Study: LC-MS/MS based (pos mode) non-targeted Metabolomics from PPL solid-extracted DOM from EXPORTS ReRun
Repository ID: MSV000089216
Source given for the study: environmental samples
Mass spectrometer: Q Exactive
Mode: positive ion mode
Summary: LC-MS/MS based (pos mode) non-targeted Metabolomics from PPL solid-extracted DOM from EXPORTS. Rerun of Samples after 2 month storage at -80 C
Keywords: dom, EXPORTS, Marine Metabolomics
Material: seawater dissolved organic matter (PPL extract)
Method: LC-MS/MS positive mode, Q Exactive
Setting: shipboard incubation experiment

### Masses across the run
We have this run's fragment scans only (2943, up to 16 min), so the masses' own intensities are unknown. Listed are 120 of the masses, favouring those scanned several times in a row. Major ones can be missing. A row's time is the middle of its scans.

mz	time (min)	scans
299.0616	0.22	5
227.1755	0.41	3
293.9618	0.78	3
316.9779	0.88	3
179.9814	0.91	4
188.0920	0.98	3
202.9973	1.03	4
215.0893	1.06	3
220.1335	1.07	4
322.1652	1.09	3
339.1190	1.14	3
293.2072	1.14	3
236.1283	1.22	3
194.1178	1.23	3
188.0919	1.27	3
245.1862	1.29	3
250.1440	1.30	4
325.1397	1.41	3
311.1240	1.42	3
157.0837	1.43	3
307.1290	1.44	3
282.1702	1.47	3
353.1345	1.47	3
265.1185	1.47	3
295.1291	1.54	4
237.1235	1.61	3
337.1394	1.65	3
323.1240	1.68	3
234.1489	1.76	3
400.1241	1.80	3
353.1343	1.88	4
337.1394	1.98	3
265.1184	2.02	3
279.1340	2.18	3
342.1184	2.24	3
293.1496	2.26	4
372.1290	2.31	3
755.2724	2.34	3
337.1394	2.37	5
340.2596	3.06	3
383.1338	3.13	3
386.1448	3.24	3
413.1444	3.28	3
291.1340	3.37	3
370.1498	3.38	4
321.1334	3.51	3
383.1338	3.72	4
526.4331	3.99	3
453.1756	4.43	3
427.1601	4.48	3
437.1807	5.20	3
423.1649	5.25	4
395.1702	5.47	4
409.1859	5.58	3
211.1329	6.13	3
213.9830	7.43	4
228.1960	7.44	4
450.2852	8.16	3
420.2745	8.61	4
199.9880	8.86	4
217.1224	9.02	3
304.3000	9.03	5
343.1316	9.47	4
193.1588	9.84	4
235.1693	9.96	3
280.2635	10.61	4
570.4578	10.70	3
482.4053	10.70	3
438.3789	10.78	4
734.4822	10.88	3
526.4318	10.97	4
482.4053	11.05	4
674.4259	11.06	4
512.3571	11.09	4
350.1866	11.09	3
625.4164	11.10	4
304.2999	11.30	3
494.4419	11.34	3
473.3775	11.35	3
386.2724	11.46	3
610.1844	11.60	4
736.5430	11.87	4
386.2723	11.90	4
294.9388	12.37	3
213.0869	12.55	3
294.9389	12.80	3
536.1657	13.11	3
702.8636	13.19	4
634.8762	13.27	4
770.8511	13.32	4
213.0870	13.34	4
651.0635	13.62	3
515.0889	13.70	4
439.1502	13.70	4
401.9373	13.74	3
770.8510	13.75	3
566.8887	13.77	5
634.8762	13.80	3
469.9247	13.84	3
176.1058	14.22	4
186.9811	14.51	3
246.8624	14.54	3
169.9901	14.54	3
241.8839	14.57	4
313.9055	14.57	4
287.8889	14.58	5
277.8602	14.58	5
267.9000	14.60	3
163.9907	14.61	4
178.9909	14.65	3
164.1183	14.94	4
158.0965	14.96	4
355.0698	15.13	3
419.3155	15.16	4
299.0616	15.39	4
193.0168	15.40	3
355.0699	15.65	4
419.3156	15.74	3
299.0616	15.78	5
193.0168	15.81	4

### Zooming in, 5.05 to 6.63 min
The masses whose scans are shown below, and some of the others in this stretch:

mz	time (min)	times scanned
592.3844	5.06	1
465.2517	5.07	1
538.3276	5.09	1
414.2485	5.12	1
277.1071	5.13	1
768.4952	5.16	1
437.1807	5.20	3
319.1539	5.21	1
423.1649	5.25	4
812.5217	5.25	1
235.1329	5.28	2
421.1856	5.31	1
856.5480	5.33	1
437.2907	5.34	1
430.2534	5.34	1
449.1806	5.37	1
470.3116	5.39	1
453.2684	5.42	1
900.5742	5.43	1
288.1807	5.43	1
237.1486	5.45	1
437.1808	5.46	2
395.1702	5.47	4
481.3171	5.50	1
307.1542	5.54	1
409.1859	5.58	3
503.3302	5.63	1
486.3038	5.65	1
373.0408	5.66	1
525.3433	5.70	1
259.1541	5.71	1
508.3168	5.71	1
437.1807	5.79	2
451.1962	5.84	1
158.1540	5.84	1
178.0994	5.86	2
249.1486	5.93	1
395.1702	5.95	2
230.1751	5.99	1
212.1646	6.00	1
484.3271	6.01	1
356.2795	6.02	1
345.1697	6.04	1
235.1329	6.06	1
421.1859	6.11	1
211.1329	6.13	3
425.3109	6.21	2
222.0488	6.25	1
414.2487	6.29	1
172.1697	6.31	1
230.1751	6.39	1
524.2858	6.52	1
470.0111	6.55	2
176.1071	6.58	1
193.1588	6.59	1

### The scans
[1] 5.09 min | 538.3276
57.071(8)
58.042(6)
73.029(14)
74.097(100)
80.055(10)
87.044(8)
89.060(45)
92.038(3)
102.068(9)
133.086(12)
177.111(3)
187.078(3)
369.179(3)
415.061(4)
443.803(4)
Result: By mass alone: 89.060 C4H9O2+, 87.044 C4H7O2+, 74.097 C4H12N+, 73.029 C3H5O2+. Often a marker: 89.060 (polyethylene glycol unit); isomers are possible. Formula: undetermined. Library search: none.

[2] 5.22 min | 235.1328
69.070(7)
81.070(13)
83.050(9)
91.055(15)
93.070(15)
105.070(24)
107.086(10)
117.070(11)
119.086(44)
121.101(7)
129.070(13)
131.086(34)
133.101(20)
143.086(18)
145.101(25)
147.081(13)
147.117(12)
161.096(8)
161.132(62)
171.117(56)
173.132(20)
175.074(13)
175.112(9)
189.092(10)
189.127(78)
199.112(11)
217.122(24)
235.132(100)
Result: Ion C14H19O3+, likely [M+H]+ of C14H18O3; structure open.
Peak formulas, by exact mass:
235.132 = C14H19O3+ precursor
217.122 = C14H17O2+
199.112 = C14H15O+
189.127 = C13H17O+
189.092 = C12H13O2+
175.112 = C12H15O+
173.132 = C13H17+
171.117 = C13H15+
161.132 = C12H17+
161.096 = C11H13O+
147.117 = C11H15+
147.081 = C10H11O+
145.101 = C11H13+
143.086 = C11H11+
133.101 = C10H13+
131.086 = C10H11+
129.070 = C10H9+
121.101 = C9H13+
119.086 = C9H11+
117.070 = C9H9+
107.086 = C8H11+
105.070 = C8H9+
93.070 = C7H9+
91.055 = C7H7+
83.050 = C5H7O+
81.070 = C6H9+
69.070 = C5H9+

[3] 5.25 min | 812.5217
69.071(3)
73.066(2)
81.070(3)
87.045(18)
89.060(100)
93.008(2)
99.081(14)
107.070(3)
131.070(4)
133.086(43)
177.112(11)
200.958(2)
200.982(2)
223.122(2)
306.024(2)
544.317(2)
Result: Ion C36H78NO18+, likely [M+NH4]+ of C36H74O18; structure open. Class: Organooxygen compounds.
Peak formulas, by exact mass:
177.112 = C8H17O4+
133.086 = C6H13O3+
99.081 = C6H11O+
89.060 = C4H9O2+
87.045 = C4H7O2+

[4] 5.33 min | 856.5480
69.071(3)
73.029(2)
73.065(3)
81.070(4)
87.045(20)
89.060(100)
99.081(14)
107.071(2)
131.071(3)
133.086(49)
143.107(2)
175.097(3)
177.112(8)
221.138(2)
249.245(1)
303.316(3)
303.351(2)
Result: Ion formula probably C38H82NO19+. Class: Organooxygen compounds.
Peak formulas, by exact mass:
177.112 = C8H17O4+
133.086 = C6H13O3+
99.081 = C6H11O+
89.060 = C4H9O2+
87.045 = C4H7O2+
Chance of each structure for C38H78O19 [M+NH4]+:
8% CCC(CO)(COCCOCCOCCOCCOCCOCCOCCOCCO)COCCOCCOCCOCCOCCOCCOCCOCCO (in silico)
4% OCCOCCOCCOCCOCCOCCOCCOCCOCCCCOCCOCCOCCOCCOCCOCCOCCOCCOCCO
88% none of these

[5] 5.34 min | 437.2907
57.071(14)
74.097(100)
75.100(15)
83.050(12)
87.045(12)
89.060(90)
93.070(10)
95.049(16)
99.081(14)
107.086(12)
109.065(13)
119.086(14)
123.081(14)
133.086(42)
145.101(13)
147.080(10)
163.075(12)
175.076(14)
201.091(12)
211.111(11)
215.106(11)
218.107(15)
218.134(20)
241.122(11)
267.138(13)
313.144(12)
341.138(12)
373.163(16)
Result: By mass alone: 133.086 C6H13O3+, 123.081 C8H11O+, 119.086 C9H11+, 109.065 C7H9O+, 107.086 C8H11+, 99.081 C6H11O+, 95.049 C6H7O+, 93.070 C7H9+, 89.060 C4H9O2+, 87.045 C4H7O2+, 83.050 C5H7O+, 74.097 C4H12N+, 57.071 C4H9+. Often a marker: 133.086 (polyethylene glycol unit), 89.060 (polyethylene glycol unit); isomers are possible. Formula: undetermined. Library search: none.

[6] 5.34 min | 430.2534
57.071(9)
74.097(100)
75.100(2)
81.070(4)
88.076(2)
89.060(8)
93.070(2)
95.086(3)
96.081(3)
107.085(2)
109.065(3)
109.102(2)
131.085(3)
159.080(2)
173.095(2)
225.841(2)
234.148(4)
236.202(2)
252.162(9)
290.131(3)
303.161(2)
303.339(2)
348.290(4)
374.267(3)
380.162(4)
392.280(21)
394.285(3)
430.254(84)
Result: By mass alone: 89.060 C4H9O2+, 74.097 C4H12N+. Formula: undetermined. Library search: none.

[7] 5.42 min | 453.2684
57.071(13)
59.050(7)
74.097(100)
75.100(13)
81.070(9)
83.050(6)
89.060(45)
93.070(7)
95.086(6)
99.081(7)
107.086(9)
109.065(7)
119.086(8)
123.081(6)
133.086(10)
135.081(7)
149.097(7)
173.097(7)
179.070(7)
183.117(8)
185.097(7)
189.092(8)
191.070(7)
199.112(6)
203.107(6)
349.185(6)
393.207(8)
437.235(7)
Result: By mass alone: 149.097 C10H13O+, 135.081 C9H11O+, 133.086 C6H13O3+, 123.081 C8H11O+, 119.086 C9H11+, 109.065 C7H9O+, 107.086 C8H11+, 99.081 C6H11O+, 95.086 C7H11+, 93.070 C7H9+, 89.060 C4H9O2+, 83.050 C5H7O+, 81.070 C6H9+, 74.097 C4H12N+. Often a marker: 89.060 (polyethylene glycol unit); isomers are possible. Formula: undetermined. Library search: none.

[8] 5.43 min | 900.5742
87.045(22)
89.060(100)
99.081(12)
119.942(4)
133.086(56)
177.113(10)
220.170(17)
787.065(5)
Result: Ion formula probably C40H86NO20+.
Peak formulas, by exact mass:
220.170 = C14H22NO+
177.113 = C8H17O4+
133.086 = C6H13O3+
99.081 = C6H11O+
89.060 = C4H9O2+
87.045 = C4H7O2+

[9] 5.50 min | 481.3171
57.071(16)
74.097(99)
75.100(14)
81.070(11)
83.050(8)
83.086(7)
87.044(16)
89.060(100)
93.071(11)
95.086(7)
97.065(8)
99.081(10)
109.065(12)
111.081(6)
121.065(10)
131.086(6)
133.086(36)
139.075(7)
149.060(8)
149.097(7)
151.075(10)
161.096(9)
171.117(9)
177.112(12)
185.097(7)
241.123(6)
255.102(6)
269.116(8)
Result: By mass alone: 171.117 C13H15+, 149.097 C10H13O+, 133.086 C6H13O3+, 131.086 C10H11+, 121.065 C8H9O+, 111.081 C7H11O+, 109.065 C7H9O+, 99.081 C6H11O+, 97.065 C6H9O+, 95.086 C7H11+, 93.071 C7H9+, 89.060 C4H9O2+, 87.044 C4H7O2+, 83.086 C6H11+, 83.050 C5H7O+, 81.070 C6H9+, 74.097 C4H12N+. Often a marker: 133.086 (polyethylene glycol unit), 89.060 (polyethylene glycol unit); isomers are possible. Formula: undetermined. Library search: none.

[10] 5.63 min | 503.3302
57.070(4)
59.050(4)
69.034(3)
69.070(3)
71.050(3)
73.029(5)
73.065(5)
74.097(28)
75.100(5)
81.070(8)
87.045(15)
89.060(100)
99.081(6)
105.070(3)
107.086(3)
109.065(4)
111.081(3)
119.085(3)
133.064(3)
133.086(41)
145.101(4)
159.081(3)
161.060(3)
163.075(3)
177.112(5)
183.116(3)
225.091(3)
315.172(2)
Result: By mass alone: 133.086 C6H13O3+, 99.081 C6H11O+, 89.060 C4H9O2+, 81.070 C6H9+, 74.097 C4H12N+. Often a marker: 133.086 (polyethylene glycol unit), 89.060 (polyethylene glycol unit); isomers are possible. Formula: undetermined. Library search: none.

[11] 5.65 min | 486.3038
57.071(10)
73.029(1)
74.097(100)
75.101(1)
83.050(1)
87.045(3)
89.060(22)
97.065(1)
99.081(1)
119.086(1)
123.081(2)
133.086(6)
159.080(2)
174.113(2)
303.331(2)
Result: By mass alone: 89.060 C4H9O2+, 74.097 C4H12N+, 57.071 C4H9+. Often a marker: 89.060 (polyethylene glycol unit); isomers are possible. Ranked ion formulas (unconfirmed): C23H45NNaO8+ 0.40; C29H44NO3S+ 0.31. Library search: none.

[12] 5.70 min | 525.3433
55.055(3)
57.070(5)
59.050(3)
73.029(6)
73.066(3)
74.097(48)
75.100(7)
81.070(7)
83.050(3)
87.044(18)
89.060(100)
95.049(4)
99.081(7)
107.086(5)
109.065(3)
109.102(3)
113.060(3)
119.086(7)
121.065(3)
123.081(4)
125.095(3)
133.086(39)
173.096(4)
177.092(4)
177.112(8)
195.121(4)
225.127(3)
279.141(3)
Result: By mass alone: 133.086 C6H13O3+, 119.086 C9H11+, 107.086 C8H11+, 99.081 C6H11O+, 89.060 C4H9O2+, 87.044 C4H7O2+, 81.070 C6H9+, 74.097 C4H12N+, 73.029 C3H5O2+, 57.070 C4H9+. Often a marker: 133.086 (polyethylene glycol unit), 89.060 (polyethylene glycol unit); isomers are possible. Formula: undetermined. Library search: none.

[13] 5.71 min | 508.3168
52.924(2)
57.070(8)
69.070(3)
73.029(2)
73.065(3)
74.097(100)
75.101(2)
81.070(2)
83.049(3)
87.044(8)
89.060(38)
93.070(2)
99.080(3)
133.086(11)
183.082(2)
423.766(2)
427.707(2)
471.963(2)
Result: By mass alone: 133.086 C6H13O3+, 89.060 C4H9O2+, 87.044 C4H7O2+, 74.097 C4H12N+, 57.070 C4H9+. Often a marker: 89.060 (polyethylene glycol unit); isomers are possible. Formula: undetermined. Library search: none.

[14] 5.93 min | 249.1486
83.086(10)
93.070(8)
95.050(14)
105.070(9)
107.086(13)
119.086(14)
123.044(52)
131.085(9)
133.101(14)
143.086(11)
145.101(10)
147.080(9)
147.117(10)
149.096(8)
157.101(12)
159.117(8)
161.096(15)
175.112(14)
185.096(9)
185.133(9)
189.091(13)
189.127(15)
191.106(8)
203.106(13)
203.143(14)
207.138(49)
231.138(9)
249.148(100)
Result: Ion C15H21O3+, likely [M+H]+ of C15H20O3; structure open.
Peak formulas, by exact mass:
249.148 = C15H21O3+ precursor
231.138 = C15H19O2+
207.138 = C13H19O2+
203.143 = C14H19O+
203.106 = C13H15O2+
189.127 = C13H17O+
189.091 = C12H13O2+
185.133 = C14H17+
185.096 = C13H13O+
175.112 = C12H15O+
161.096 = C11H13O+
159.117 = C12H15+
157.101 = C12H13+
149.096 = C10H13O+
147.117 = C11H15+
147.080 = C10H11O+
145.101 = C11H13+
143.086 = C11H11+
133.101 = C10H13+
131.085 = C10H11+
123.044 = C7H7O2+
119.086 = C9H11+
107.086 = C8H11+
105.070 = C8H9+
95.050 = C6H7O+
93.070 = C7H9+
83.086 = C6H11+

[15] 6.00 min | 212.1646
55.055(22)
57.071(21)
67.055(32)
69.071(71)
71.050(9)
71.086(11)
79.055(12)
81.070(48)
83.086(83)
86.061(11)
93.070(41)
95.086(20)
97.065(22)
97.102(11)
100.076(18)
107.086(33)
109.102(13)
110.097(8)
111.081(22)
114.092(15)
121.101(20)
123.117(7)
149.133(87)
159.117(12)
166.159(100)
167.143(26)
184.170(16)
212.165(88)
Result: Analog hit: Dodecanedioic acid | O=C(O)CCCCCCCCCCC(=O)O | [M+H-H2O]+ | delta -0.9840 | +HN -O. Ion formula C12H22NO2+. Likely change: O replaced by NH (such as acid to amide). The scaffold is a hypothesis.
Peak formulas, by exact mass:
212.165 = C12H22NO2+ precursor
167.143 = C11H19O+
166.159 = C11H20N+
159.117 = C12H15+
149.133 = C11H17+
123.117 = C9H15+
121.101 = C9H13+
114.092 = C6H12NO+
111.081 = C7H11O+
110.097 = C7H12N+
109.102 = C8H13+
107.086 = C8H11+
97.102 = C7H13+
97.065 = C6H9O+
95.086 = C7H11+
93.070 = C7H9+
83.086 = C6H11+
81.070 = C6H9+
79.055 = C6H7+
71.086 = C5H11+
71.050 = C4H7O+
69.071 = C5H9+
67.055 = C5H7+
57.071 = C4H9+
55.055 = C4H7+

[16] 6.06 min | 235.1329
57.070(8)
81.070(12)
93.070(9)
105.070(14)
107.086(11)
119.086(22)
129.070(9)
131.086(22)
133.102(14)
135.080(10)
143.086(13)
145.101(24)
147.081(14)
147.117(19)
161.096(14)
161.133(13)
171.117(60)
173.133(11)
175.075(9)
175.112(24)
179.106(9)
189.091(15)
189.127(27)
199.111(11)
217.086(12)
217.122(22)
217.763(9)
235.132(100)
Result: Neutral losses: CH2O2 to 189.127, C2H6O to 189.091, C2H4O2 to 175.112, CH2O2 + H2O to 171.117. By mass alone: 173.133 C13H17+, 171.117 C13H15+, 161.133 C12H17+, 147.117 C11H15+, 147.081 C10H11O+, 145.101 C11H13+, 143.086 C11H11+, 135.080 C9H11O+, 133.102 C10H13+, 131.086 C10H11+, 119.086 C9H11+, 107.086 C8H11+, 105.070 C8H9+, 93.070 C7H9+, 81.070 C6H9+, 57.070 C4H9+. Formula: undetermined. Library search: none.

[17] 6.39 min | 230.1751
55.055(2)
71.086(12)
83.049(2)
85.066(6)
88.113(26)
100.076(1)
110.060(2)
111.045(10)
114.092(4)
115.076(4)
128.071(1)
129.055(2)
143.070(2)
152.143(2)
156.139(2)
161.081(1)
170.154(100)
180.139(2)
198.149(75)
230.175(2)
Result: Ion C12H24NO3+, likely [M+H]+ of C12H23NO3; structure open.
Peak formulas, by exact mass:
230.175 = C12H24NO3+ precursor
198.149 = C11H20NO2+
170.154 = C10H20NO+
111.045 = C6H7O2+
88.113 = C5H14N+
85.066 = C5H9O+
71.086 = C5H11+

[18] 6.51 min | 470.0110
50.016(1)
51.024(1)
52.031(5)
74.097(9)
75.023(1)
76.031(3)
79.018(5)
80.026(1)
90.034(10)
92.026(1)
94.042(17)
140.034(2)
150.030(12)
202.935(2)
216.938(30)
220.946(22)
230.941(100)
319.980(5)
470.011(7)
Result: [M]+, C19H13IN5O2, O=[N+]([O-])c1ccc(-[n+]2nc(-c3ccccc3)nn2-c2ccc(I)cc2)cc1, Iodonitrotetrazolium [level 2]

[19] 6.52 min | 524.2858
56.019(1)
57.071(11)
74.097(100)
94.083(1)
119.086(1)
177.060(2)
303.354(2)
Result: By mass alone: 74.097 C4H12N+. Ranked ion formulas (unconfirmed): C27H42NO9+ 0.54. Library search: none.

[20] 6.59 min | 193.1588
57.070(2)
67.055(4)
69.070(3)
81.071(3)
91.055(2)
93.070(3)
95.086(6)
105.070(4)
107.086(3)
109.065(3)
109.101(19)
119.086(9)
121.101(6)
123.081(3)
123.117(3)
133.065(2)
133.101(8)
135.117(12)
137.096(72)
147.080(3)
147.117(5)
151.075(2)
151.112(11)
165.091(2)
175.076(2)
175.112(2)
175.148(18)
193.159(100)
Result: Ion C13H21O+, likely [M+H]+ of C13H20O; structure open.
Peak formulas, by exact mass:
193.159 = C13H21O+ precursor
175.148 = C13H19+
151.112 = C10H15O+
147.117 = C11H15+
137.096 = C9H13O+
135.117 = C10H15+
133.101 = C10H13+
123.081 = C8H11O+
121.101 = C9H13+
119.086 = C9H11+
109.101 = C8H13+
109.065 = C7H9O+
105.070 = C8H9+
95.086 = C7H11+
93.070 = C7H9+
81.071 = C6H9+
67.055 = C5H7+
Chance of each structure for C13H20O [M+H]+:
42% Ionone, CC(=O)C=CC1C(C)=CCCC1(C)C
4% 3,5,5-trimethyl-6-(2-methylprop-1-enyl)cyclohex-3-en-1-one, CC(C)=CC1C(=O)CC(C)=CC1(C)C
54% none of these

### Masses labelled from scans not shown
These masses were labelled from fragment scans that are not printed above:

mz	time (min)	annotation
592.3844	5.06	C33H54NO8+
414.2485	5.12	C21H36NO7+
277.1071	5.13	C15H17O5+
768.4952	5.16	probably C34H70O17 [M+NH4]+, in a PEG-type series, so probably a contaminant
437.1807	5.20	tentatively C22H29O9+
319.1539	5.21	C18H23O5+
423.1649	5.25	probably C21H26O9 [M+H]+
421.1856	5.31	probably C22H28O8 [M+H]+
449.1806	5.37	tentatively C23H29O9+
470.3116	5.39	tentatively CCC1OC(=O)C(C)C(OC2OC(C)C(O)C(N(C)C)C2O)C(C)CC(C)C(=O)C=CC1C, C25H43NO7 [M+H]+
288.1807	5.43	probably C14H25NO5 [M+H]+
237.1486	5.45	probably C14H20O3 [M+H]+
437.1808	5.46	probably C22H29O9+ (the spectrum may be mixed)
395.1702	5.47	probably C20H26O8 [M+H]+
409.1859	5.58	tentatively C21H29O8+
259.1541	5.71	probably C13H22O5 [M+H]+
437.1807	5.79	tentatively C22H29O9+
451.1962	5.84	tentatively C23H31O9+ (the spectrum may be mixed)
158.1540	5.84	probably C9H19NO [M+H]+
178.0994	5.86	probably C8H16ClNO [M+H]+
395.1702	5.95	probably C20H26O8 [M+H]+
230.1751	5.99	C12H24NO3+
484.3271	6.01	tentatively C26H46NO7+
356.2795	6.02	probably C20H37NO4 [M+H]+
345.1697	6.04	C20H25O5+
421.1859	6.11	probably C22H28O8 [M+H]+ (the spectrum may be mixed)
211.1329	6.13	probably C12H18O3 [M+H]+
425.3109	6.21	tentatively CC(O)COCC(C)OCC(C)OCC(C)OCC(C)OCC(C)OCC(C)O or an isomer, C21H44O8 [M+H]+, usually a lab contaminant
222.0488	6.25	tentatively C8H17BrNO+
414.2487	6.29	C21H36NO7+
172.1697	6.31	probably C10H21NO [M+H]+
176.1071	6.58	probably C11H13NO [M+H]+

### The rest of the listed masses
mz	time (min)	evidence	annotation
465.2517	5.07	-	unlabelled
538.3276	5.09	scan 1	unlabelled
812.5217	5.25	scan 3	probably C36H74O18 [M+NH4]+, in a PEG-type series, so probably a contaminant
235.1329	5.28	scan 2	probably C14H18O3 [M+H]+
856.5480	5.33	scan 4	tentatively C38H82NO19+, in a PEG-type series, so probably a contaminant
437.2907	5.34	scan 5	unlabelled
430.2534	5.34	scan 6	unlabelled
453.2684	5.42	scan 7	unlabelled
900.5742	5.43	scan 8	tentatively C40H86NO20+, in a PEG-type series, so probably a contaminant
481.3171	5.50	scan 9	unlabelled
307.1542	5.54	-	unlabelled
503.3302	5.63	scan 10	unlabelled
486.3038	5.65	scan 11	unlabelled
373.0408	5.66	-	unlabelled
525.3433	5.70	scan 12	unlabelled
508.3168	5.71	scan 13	unlabelled
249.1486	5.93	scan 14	probably C15H20O3 [M+H]+
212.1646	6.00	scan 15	C12H22NO2+
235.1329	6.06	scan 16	unlabelled
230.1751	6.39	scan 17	probably C12H23NO3 [M+H]+
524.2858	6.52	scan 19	unlabelled
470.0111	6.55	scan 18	putatively Iodonitrotetrazolium, C19H13IN5O2 [M]+
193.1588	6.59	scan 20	probably C13H20O [M+H]+